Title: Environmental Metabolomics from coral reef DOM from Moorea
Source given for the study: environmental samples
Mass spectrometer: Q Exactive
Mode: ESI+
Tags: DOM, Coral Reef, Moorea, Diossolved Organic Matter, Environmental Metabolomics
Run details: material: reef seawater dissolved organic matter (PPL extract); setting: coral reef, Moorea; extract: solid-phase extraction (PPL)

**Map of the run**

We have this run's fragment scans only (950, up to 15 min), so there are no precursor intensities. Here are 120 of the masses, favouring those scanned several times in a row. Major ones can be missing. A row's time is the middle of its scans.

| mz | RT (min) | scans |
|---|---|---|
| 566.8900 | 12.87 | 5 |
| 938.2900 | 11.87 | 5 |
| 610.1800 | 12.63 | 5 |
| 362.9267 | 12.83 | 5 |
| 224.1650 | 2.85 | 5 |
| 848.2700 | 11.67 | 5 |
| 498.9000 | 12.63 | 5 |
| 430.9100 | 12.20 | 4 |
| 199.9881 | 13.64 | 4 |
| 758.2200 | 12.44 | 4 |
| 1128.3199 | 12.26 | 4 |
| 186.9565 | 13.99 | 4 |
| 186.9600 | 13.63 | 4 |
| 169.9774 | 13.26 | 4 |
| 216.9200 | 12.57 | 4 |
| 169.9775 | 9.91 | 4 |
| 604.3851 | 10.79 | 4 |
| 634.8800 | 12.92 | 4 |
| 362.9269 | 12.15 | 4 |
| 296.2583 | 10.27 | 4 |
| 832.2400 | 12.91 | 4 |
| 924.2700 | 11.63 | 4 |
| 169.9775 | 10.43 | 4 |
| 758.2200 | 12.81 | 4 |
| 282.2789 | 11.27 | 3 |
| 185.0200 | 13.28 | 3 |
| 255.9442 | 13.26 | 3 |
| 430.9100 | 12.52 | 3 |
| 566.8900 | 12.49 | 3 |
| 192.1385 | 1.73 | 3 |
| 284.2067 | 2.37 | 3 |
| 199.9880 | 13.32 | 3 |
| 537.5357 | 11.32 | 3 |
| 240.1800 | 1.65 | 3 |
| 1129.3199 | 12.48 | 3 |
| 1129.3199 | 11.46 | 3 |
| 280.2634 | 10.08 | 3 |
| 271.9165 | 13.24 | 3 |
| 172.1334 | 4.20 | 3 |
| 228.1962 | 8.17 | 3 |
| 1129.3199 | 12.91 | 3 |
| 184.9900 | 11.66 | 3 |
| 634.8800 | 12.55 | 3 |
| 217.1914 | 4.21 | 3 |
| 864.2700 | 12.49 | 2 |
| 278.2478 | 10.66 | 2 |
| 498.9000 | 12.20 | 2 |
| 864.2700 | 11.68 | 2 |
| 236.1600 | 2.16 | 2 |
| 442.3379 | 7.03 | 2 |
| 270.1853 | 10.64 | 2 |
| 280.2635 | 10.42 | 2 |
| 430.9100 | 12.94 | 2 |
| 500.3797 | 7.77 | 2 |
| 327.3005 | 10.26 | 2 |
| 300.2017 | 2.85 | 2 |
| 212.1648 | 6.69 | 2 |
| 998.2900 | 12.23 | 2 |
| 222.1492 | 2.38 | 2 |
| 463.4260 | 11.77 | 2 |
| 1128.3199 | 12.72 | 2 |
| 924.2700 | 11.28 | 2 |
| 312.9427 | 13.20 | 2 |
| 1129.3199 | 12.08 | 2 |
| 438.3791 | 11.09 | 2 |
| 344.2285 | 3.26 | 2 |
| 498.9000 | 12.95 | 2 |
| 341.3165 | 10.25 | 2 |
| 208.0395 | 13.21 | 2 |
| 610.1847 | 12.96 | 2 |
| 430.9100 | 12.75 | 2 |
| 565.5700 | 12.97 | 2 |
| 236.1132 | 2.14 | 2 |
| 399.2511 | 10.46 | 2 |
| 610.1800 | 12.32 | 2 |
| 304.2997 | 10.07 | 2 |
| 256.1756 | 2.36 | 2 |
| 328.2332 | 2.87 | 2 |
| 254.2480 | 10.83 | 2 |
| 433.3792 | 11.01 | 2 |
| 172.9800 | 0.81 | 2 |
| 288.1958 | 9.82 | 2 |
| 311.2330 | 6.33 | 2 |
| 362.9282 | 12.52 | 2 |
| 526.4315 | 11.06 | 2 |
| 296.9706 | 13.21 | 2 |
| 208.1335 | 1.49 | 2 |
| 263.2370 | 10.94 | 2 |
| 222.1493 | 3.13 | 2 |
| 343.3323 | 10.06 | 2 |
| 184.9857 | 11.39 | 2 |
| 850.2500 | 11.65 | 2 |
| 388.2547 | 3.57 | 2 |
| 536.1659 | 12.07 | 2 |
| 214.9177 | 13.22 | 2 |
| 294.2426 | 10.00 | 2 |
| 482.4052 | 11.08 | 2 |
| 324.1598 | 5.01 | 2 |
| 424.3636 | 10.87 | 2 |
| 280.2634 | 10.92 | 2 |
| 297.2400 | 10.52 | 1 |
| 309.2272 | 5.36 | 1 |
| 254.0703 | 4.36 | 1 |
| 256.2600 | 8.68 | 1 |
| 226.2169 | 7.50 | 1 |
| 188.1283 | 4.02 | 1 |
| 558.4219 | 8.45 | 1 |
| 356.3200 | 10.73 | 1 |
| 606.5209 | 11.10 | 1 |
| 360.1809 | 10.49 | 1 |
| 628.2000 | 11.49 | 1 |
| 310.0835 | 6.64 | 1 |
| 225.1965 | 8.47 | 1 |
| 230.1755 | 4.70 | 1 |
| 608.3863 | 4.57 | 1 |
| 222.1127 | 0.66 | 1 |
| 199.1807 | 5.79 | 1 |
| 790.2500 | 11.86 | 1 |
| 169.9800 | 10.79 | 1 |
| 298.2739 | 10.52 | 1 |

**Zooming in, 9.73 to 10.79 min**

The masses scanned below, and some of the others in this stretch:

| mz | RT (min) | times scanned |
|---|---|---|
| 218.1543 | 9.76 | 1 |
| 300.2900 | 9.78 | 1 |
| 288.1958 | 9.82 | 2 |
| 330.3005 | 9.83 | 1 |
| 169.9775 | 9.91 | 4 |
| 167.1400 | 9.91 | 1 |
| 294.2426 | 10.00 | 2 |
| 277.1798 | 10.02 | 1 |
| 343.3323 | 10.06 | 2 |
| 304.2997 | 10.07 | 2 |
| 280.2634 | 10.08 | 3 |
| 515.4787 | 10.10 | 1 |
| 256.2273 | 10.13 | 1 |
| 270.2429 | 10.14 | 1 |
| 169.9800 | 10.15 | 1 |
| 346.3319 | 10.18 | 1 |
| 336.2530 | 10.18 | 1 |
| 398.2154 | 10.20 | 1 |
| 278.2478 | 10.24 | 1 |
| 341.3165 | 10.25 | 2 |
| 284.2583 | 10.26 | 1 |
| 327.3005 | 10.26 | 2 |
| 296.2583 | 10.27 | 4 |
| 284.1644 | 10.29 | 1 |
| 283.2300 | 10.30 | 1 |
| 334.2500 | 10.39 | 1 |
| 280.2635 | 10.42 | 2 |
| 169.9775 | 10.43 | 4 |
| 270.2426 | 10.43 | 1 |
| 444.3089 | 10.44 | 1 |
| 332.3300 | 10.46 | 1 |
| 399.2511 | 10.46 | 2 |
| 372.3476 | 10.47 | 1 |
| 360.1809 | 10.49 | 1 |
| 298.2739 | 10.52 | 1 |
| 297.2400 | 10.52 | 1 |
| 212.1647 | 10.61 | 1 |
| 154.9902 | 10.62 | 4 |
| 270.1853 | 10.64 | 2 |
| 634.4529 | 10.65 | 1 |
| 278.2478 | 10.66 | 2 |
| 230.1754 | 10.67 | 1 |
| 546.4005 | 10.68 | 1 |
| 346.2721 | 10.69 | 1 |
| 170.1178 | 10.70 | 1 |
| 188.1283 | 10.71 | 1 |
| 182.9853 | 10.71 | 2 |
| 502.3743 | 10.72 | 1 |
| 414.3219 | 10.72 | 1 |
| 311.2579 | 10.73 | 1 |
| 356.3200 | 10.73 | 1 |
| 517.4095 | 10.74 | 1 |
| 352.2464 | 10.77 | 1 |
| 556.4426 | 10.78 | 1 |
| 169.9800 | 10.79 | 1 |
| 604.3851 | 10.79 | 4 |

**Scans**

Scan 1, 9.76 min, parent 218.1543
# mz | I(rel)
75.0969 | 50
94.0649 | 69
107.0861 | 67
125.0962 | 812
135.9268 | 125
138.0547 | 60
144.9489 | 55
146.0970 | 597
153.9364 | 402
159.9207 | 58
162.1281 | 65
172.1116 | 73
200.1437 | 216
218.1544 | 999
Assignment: Ion C14H20NO+, likely [M+H]+ of C14H19NO; structure open.
Peak formulas, by exact mass: 94.0649 = C6H8N+; 107.0861 = C8H11+; 125.0962 = C8H13O+ loss of C6H7N; 146.0970 = C10H12N+ loss of C4H8O; 162.1281 = C11H16N+ loss of C3H4O; 172.1116 = C12H14N+ loss of C2H6O; 200.1437 = C14H18N+ loss of H2O; 218.1544 = C14H20NO+ precursor

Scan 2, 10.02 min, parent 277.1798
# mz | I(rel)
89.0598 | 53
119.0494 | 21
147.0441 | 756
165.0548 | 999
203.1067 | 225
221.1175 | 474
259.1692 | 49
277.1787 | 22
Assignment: Composition C17H25O3+; not identified further. Class: Cinnamic acids and derivatives.
Peak formulas, by exact mass: 147.0441 = C9H7O2+; 165.0548 = C9H9O3+; 203.1067 = C13H15O2+ loss of C4H10O; 221.1175 = C13H17O3+ loss of C4H8; 259.1692 = C17H23O2+ loss of H2O; 277.1787 = C17H25O3+ precursor

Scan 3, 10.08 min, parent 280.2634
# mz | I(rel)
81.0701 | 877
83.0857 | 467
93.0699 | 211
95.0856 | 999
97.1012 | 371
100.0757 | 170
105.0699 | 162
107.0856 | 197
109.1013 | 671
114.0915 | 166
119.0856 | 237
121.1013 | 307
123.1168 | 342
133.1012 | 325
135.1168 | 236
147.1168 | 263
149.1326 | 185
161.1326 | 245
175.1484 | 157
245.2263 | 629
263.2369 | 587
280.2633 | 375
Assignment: Composition C18H34NO+; not identified further. Class: Fatty Acyls.
Peak formulas, by exact mass: 81.0701 = C6H9+; 83.0857 = C6H11+; 93.0699 = C7H9+; 95.0856 = C7H11+; 97.1012 = C7H13+; 100.0757 = C5H10NO+; 105.0699 = C8H9+; 107.0856 = C8H11+; 109.1013 = C8H13+; 114.0915 = C6H12NO+; 119.0856 = C9H11+; 121.1013 = C9H13+; 123.1168 = C9H15+; 133.1012 = C10H13+; 135.1168 = C10H15+; 147.1168 = C11H15+; 149.1326 = C11H17+; 245.2263 = C18H29+ loss of H2O + NH3; 263.2369 = C18H31O+ loss of NH3; 280.2633 = C18H34NO+ precursor

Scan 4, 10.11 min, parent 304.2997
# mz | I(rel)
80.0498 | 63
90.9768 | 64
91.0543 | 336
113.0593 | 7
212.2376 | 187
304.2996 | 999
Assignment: Benzododecinium, CCCCCCCCCCCC[N+](C)(C)Cc1ccccc1 or a close isomer (C21H38N, [M]+). Class: Benzene and substituted derivatives.
Peak formulas, by exact mass: 80.0498 = C5H6N+; 91.0543 = C7H7+; 212.2376 = C14H30N+ loss of C7H8; 304.2996 = C21H38N+ precursor

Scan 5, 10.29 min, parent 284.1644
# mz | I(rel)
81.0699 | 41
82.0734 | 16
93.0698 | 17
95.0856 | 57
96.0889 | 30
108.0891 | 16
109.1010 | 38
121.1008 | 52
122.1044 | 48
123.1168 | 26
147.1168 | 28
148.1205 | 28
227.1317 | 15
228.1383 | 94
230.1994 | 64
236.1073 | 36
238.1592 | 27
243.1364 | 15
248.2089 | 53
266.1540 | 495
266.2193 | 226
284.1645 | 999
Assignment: Ion C18H22NO2+, likely [M+H]+ of C18H21NO2; structure open.
Peak formulas, by exact mass: 81.0699 = C6H9+; 95.0856 = C7H11+; 109.1010 = C8H13+; 121.1008 = C9H13+; 123.1168 = C9H15+; 147.1168 = C11H15+; 228.1383 = C15H18NO+ loss of C3H4O; 236.1073 = C16H14NO+; 238.1592 = C17H20N+ loss of CH2O2; 266.1540 = C18H20NO+ loss of H2O; 284.1645 = C18H22NO2+ precursor

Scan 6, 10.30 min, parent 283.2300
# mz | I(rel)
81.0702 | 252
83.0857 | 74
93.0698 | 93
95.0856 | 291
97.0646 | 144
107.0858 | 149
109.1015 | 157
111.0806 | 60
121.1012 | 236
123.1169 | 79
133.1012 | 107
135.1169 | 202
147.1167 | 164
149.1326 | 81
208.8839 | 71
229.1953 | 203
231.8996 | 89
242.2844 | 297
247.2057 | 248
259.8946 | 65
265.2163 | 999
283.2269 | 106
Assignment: Small ions: 83.0857 C6H11+, 81.0702 C6H9+.

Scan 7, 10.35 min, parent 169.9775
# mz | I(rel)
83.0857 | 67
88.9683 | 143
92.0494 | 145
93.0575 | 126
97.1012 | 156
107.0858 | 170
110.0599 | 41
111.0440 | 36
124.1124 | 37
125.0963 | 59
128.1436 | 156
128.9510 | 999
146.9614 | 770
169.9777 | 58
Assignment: Likely inorganic or metal-containing ion.

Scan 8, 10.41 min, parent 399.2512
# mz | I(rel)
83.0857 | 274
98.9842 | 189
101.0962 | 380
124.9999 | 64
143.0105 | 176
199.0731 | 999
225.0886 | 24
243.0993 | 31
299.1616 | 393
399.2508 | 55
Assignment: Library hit: Tri(butoxyethyl)phosphate; C18H39O7P; [M+H]+; C(CCC)OCCOP(=O)(OCCOCCCC)OCCOCCCC. (Organic acids and derivatives > Organic phosphoric acids and derivatives).
Peak formulas, by exact mass: 83.0857 = C6H11+; 98.9842 = H4O4P+; 101.0962 = C6H13O+; 124.9999 = C2H6O4P+; 143.0105 = C2H8O5P+; 199.0731 = C6H16O5P+; 225.0886 = C8H18O5P+; 243.0993 = C8H20O6P+; 299.1616 = C12H28O6P+; 399.2508 = C18H40O7P+ precursor

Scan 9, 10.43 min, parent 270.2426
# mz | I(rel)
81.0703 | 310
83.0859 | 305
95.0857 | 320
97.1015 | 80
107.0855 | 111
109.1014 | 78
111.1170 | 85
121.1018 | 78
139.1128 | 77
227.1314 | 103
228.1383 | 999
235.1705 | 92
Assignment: Best ion formula, uncertain: C16H32NO2+.

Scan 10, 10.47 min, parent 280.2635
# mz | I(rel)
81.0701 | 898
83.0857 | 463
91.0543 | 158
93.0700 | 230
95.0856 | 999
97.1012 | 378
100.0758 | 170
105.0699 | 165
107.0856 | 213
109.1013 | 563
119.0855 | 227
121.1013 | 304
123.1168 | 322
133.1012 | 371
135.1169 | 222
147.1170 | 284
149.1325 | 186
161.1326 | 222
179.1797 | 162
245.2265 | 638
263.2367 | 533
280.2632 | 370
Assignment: Composition C18H34NO+; not identified further. Class: Fatty Acyls.
Peak formulas, by exact mass: 81.0701 = C6H9+; 83.0857 = C6H11+; 91.0543 = C7H7+; 93.0700 = C7H9+; 95.0856 = C7H11+; 97.1012 = C7H13+; 100.0758 = C5H10NO+; 105.0699 = C8H9+; 107.0856 = C8H11+; 109.1013 = C8H13+; 119.0855 = C9H11+; 121.1013 = C9H13+; 123.1168 = C9H15+; 133.1012 = C10H13+; 135.1169 = C10H15+; 147.1170 = C11H15+; 149.1325 = C11H17+; 179.1797 = C13H23+; 245.2265 = C18H29+ loss of H2O + NH3; 263.2367 = C18H31O+ loss of NH3; 280.2632 = C18H34NO+ precursor

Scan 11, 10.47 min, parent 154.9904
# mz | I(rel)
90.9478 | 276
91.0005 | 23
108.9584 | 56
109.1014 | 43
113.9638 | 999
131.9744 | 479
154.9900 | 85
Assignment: Probably not a sample metabolite as such: iron adduct ion, FeC4H7N2O+.

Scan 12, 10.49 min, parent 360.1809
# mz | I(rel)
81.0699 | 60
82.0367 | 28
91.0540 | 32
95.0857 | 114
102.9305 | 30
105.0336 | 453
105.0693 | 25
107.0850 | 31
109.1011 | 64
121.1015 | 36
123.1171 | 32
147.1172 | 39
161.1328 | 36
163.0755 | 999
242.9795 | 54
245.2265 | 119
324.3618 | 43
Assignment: Tentatively Di(propylene glycol) dibenzoate, CC(COCC(C)OC(=O)c1ccccc1)OC(=O)c1ccccc1 (C20H22O5, [M+NH4]+). Class: Benzene and substituted derivatives.
Candidates for C20H22O5 [M+NH4]+, with the chance of each: Di(propylene glycol) dibenzoate, CC(COCC(C)OC(=O)c1ccccc1)OC(=O)c1ccccc1 59%; 2-(2-benzoyloxypropoxy)propyl benzoate, CC(COC(=O)c1ccccc1)OCC(C)OC(=O)c1ccccc1 14%; 2-(1-benzoyloxypropan-2-yloxy)propyl benzoate, CC(COC(=O)c1ccccc1)OC(C)COC(=O)c1ccccc1 6%; 3-(3-benzoyloxypropoxy)propyl benzoate, O=C(OCCCOCCCOC(=O)c1ccccc1)c1ccccc1 4%; not listed 17%
Peak formulas, by exact mass: 81.0699 = C6H9+; 95.0857 = C7H11+; 105.0336 = C7H5O+; 109.1011 = C8H13+; 163.0755 = C10H11O2+

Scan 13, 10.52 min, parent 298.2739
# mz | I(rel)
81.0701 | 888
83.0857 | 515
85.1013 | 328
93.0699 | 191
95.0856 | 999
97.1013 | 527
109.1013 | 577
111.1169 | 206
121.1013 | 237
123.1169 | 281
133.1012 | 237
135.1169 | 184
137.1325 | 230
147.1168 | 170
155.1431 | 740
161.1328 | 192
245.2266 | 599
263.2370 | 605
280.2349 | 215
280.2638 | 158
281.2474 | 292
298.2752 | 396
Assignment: Composition C18H36NO2+; not identified further. Class: Fatty Acyls.
Peak formulas, by exact mass: 81.0701 = C6H9+; 83.0857 = C6H11+; 85.1013 = C6H13+; 93.0699 = C7H9+; 95.0856 = C7H11+; 97.1013 = C7H13+; 109.1013 = C8H13+; 111.1169 = C8H15+; 121.1013 = C9H13+; 123.1169 = C9H15+; 133.1012 = C10H13+; 135.1169 = C10H15+; 137.1325 = C10H17+; 147.1168 = C11H15+; 155.1431 = C10H19O+; 161.1328 = C12H17+; 245.2266 = C18H29+ loss of 2 H2O + NH3; 263.2370 = C18H31O+ loss of H2O + NH3; 280.2638 = C18H34NO+ loss of H2O; 281.2474 = C18H33O2+ loss of NH3; 298.2752 = C18H36NO2+ precursor

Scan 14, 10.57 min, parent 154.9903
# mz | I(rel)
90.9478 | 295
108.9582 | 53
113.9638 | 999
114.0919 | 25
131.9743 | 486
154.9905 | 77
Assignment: Likely inorganic or metal-containing ion.

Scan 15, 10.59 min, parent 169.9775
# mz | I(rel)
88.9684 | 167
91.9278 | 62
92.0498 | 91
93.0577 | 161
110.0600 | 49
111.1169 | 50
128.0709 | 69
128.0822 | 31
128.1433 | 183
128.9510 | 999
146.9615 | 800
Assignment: Likely inorganic or metal-containing ion.

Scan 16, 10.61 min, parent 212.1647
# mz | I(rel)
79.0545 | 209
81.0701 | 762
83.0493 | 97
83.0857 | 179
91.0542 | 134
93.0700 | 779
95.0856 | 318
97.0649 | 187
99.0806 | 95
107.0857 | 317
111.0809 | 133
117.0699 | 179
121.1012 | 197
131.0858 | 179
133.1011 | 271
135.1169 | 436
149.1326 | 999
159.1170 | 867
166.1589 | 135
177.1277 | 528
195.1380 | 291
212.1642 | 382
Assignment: Composition C12H22NO2+; not identified further.
Peak formulas, by exact mass: 79.0545 = C6H7+; 81.0701 = C6H9+; 83.0493 = C5H7O+; 83.0857 = C6H11+; 91.0542 = C7H7+; 93.0700 = C7H9+; 95.0856 = C7H11+; 97.0649 = C6H9O+; 99.0806 = C6H11O+; 107.0857 = C8H11+; 111.0809 = C7H11O+; 117.0699 = C9H9+; 121.1012 = C9H13+ loss of C3H9NO2; 131.0858 = C10H11+; 133.1011 = C10H13+; 135.1169 = C10H15+ loss of C2H7NO2; 149.1326 = C11H17+ loss of CH5NO2; 159.1170 = C12H15+ loss of 2 H2O + NH3; 166.1589 = C11H20N+ loss of CH2O2; 177.1277 = C12H17O+ loss of H2O + NH3; 195.1380 = C12H19O2+ loss of NH3; 212.1642 = C12H22NO2+ precursor

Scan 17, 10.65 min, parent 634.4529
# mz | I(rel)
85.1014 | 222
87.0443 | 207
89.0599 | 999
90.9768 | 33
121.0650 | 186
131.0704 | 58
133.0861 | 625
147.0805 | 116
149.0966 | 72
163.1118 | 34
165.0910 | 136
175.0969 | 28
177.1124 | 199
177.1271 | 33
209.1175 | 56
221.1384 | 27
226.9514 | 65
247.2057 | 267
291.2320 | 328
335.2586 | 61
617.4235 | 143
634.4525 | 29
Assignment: Neutral formula C33H60O10 ([M+NH4]+); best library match Nonoxynol-9, SMILES O(CCOCCOCCOCCOCCO)CCOCCOCCOCCOc1ccc(CCCCCCCCC)cc1. Class: Benzenoids / Phenol ethers.
Peak formulas, by exact mass: 85.1014 = C6H13+; 87.0443 = C4H7O2+; 89.0599 = C4H9O2+; 121.0650 = C8H9O+; 131.0704 = C6H11O3+; 133.0861 = C6H13O3+; 147.0805 = C10H11O+; 149.0966 = C10H13O+; 163.1118 = C11H15O+; 165.0910 = C10H13O2+; 175.0969 = C8H15O4+; 177.1124 = C8H17O4+; 209.1175 = C12H17O3+; 221.1384 = C10H21O5+; 247.2057 = C17H27O+; 291.2320 = C19H31O2+; 335.2586 = C21H35O3+; 617.4235 = C33H61O10+ loss of NH3; 634.4525 = C33H64NO10+ precursor

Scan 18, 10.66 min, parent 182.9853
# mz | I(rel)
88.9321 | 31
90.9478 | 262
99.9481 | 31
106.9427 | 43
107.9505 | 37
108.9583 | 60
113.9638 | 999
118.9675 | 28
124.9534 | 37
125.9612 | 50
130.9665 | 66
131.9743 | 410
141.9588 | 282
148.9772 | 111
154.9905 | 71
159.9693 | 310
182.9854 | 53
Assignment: Probably not a sample metabolite as such: iron adduct ion, FeC5H7N2O2+.

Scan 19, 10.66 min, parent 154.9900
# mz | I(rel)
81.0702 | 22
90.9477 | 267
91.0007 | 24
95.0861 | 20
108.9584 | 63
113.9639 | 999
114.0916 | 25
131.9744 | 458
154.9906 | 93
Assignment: Probably not a sample metabolite as such: iron adduct ion, FeC4H7N2O+.

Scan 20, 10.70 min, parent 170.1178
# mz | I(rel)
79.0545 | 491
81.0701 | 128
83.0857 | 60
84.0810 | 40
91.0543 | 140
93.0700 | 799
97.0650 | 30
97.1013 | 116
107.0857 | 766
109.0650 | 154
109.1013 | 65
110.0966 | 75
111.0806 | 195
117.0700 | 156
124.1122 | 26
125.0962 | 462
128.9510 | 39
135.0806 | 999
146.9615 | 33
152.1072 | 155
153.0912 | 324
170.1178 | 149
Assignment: Composition C9H16NO2+; not identified further.
Peak formulas, by exact mass: 79.0545 = C6H7+ loss of C3H9NO2; 81.0701 = C6H9+ loss of C3H7NO2; 83.0857 = C6H11+ loss of C3H5NO2; 84.0810 = C5H10N+ loss of C4H6O2; 91.0543 = C7H7+; 93.0700 = C7H9+ loss of C2H7NO2; 97.1013 = C7H13+ loss of C2H3NO2; 107.0857 = C8H11+ loss of CH5NO2; 109.0650 = C7H9O+ loss of C2H7NO; 109.1013 = C8H13+ loss of CH3NO2; 110.0966 = C7H12N+ loss of C2H4O2; 111.0806 = C7H11O+ loss of C2H5NO; 117.0700 = C9H9+ loss of 2 H2O + NH3; 125.0962 = C8H13O+ loss of CH3NO; 135.0806 = C9H11O+ loss of H2O + NH3; 152.1072 = C9H14NO+ loss of H2O; 153.0912 = C9H13O2+ loss of NH3; 170.1178 = C9H16NO2+ precursor

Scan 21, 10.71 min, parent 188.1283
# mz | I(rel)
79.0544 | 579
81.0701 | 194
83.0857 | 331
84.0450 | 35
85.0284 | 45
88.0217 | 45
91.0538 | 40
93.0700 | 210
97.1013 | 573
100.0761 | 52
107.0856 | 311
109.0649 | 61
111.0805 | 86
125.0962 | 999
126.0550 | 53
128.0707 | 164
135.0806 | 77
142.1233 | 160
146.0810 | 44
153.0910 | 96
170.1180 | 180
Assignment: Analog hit: Azelaic acid | O=C(O)CCCCCCCC(=O)O | [M+H]+ | delta -0.9840 | +HN -O. 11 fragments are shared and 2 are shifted. Ion C9H18NO3+, neutral C9H17NO3. The formula is firmer than the structure.
Peak formulas, by exact mass: 79.0544 = C6H7+; 81.0701 = C6H9+; 83.0857 = C6H11+; 84.0450 = C4H6NO+; 85.0284 = C4H5O2+; 91.0538 = C7H7+; 93.0700 = C7H9+; 97.1013 = C7H13+ loss of C2H5NO3; 107.0856 = C8H11+; 111.0805 = C7H11O+ loss of C2H7NO2; 125.0962 = C8H13O+ loss of CH5NO2; 135.0806 = C9H11O+ loss of 2 H2O + NH3; 142.1233 = C8H16NO+ loss of CH2O2; 153.0910 = C9H13O2+ loss of H2O + NH3; 170.1180 = C9H16NO2+ loss of H2O

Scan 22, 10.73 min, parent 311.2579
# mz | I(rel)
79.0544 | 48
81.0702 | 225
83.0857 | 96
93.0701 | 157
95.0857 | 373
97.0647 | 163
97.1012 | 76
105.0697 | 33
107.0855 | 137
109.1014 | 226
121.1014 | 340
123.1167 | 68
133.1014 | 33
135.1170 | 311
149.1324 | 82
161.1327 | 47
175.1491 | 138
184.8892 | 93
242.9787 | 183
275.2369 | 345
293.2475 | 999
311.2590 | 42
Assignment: Level 3: related to FA 20:2, with +O -CH2 (+1.9793 Da). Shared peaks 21, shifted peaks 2. That gives C19H34O3 ([M+H]+). The formula is firmer than the structure.
Peak formulas, by exact mass: 79.0544 = C6H7+; 81.0702 = C6H9+; 83.0857 = C6H11+; 93.0701 = C7H9+; 95.0857 = C7H11+; 97.0647 = C6H9O+; 97.1012 = C7H13+; 105.0697 = C8H9+; 107.0855 = C8H11+; 109.1014 = C8H13+; 121.1014 = C9H13+; 123.1167 = C9H15+; 133.1014 = C10H13+; 135.1170 = C10H15+; 149.1324 = C11H17+; 161.1327 = C12H17+; 275.2369 = C19H31O+ loss of 2 H2O; 293.2475 = C19H33O2+ loss of H2O; 311.2590 = C19H35O3+ precursor

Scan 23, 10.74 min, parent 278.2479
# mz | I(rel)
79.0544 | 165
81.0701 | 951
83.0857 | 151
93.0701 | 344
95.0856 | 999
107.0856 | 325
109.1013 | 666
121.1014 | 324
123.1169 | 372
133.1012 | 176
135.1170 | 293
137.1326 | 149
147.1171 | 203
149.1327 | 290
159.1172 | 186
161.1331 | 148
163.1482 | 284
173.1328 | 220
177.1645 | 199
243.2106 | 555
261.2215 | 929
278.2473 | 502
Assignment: Composition C18H32NO+; not identified further.
Peak formulas, by exact mass: 79.0544 = C6H7+; 81.0701 = C6H9+; 83.0857 = C6H11+; 93.0701 = C7H9+; 95.0856 = C7H11+; 107.0856 = C8H11+; 109.1013 = C8H13+; 121.1014 = C9H13+; 123.1169 = C9H15+; 133.1012 = C10H13+; 135.1170 = C10H15+; 137.1326 = C10H17+; 147.1171 = C11H15+; 149.1327 = C11H17+; 161.1331 = C12H17+; 163.1482 = C12H19+; 177.1645 = C13H21+; 243.2106 = C18H27+ loss of H2O + NH3; 261.2215 = C18H29O+ loss of NH3; 278.2473 = C18H32NO+ precursor

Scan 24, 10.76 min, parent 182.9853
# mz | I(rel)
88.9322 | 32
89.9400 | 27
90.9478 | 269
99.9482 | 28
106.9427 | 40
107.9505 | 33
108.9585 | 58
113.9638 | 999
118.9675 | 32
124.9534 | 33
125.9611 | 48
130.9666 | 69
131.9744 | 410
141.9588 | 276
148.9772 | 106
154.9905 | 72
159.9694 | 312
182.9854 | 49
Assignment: Probably not a sample metabolite as such: iron adduct ion, FeC5H7N2O2+.

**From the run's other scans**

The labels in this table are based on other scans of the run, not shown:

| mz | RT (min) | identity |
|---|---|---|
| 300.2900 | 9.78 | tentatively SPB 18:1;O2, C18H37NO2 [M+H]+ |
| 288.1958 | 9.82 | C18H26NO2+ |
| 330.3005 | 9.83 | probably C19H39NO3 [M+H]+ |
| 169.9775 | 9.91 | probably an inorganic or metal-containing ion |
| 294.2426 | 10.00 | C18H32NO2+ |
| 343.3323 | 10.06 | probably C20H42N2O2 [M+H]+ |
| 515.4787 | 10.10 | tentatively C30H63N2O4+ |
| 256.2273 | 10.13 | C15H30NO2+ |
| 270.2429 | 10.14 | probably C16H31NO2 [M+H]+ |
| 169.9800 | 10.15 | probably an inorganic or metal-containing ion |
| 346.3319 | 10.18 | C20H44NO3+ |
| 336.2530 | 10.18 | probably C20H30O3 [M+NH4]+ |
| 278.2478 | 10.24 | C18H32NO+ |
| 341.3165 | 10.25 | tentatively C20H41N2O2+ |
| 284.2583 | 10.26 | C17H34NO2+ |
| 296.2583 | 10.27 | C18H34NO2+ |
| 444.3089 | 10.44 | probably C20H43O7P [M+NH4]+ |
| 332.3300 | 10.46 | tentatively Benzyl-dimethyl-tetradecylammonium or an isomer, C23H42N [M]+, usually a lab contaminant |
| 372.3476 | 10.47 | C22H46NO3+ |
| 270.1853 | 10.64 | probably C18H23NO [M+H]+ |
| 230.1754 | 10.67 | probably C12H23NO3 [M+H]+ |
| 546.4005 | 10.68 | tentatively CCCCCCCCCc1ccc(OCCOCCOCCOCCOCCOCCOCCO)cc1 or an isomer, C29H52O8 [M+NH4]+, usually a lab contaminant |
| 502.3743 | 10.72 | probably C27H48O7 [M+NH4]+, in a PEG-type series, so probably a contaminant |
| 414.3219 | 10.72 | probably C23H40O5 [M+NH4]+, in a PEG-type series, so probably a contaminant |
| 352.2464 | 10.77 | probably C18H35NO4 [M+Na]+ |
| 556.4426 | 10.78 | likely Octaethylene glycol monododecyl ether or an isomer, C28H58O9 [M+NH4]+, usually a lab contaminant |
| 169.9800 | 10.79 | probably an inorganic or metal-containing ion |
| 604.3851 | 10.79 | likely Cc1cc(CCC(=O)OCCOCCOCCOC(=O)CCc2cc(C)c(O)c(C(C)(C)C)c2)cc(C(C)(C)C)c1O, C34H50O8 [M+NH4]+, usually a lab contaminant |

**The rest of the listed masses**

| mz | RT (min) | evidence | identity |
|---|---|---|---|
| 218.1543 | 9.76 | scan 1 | probably C14H19NO [M+H]+ |
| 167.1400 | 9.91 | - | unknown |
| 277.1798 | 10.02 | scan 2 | C17H25O3+ |
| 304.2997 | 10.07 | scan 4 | Benzododecinium or an isomer, C21H38N [M]+, usually a lab contaminant |
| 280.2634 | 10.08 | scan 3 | C18H34NO+ |
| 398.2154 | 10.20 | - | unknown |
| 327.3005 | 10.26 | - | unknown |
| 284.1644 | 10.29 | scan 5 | probably C18H21NO2 [M+H]+ |
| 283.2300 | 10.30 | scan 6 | unknown |
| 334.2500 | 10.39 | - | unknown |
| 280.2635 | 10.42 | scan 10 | C18H34NO+ |
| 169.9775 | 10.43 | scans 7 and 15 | probably an inorganic or metal-containing ion |
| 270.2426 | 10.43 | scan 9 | tentatively C16H32NO2+ |
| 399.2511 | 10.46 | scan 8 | putatively Tri(butoxyethyl)phosphate, C18H39O7P [M+H]+, usually a lab contaminant |
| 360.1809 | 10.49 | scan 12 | tentatively Di(propylene glycol) dibenzoate, C20H22O5 [M+NH4]+, usually a lab contaminant |
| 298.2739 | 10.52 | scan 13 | C18H36NO2+ |
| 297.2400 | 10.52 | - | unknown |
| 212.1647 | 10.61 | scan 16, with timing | probably [M+H-H2O]+ of the molecule that gives 230.1754 (C12H23NO3) |
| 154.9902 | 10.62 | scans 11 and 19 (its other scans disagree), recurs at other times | probably an iron adduct ion (perhaps background, or a peak's tail) |
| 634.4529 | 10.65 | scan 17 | putatively Nonoxynol-9, C33H60O10 [M+NH4]+, usually a lab contaminant |
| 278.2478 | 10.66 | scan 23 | C18H32NO+ |
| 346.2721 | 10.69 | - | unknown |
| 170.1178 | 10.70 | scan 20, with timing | probably [M+H-H2O]+ of the molecule that gives 188.1283 (C9H17NO3) |
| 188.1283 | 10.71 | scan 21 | probably C9H17NO3 [M+H]+ |
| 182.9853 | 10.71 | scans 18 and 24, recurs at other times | probably an iron adduct ion (perhaps background, or a peak's tail) |
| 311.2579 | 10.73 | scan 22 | probably C19H34O3 [M+H]+ |
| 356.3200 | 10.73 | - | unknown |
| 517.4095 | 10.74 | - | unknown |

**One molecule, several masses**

- At 10.67 min, 2 masses probably come from one molecule, C12H23NO3: 230.1754 [M+H]+ and 212.1647 [M+H-H2O]+.
- At 10.71 min, 2 masses probably come from one molecule, C9H17NO3: 188.1283 [M+H]+ and 170.1178 [M+H-H2O]+.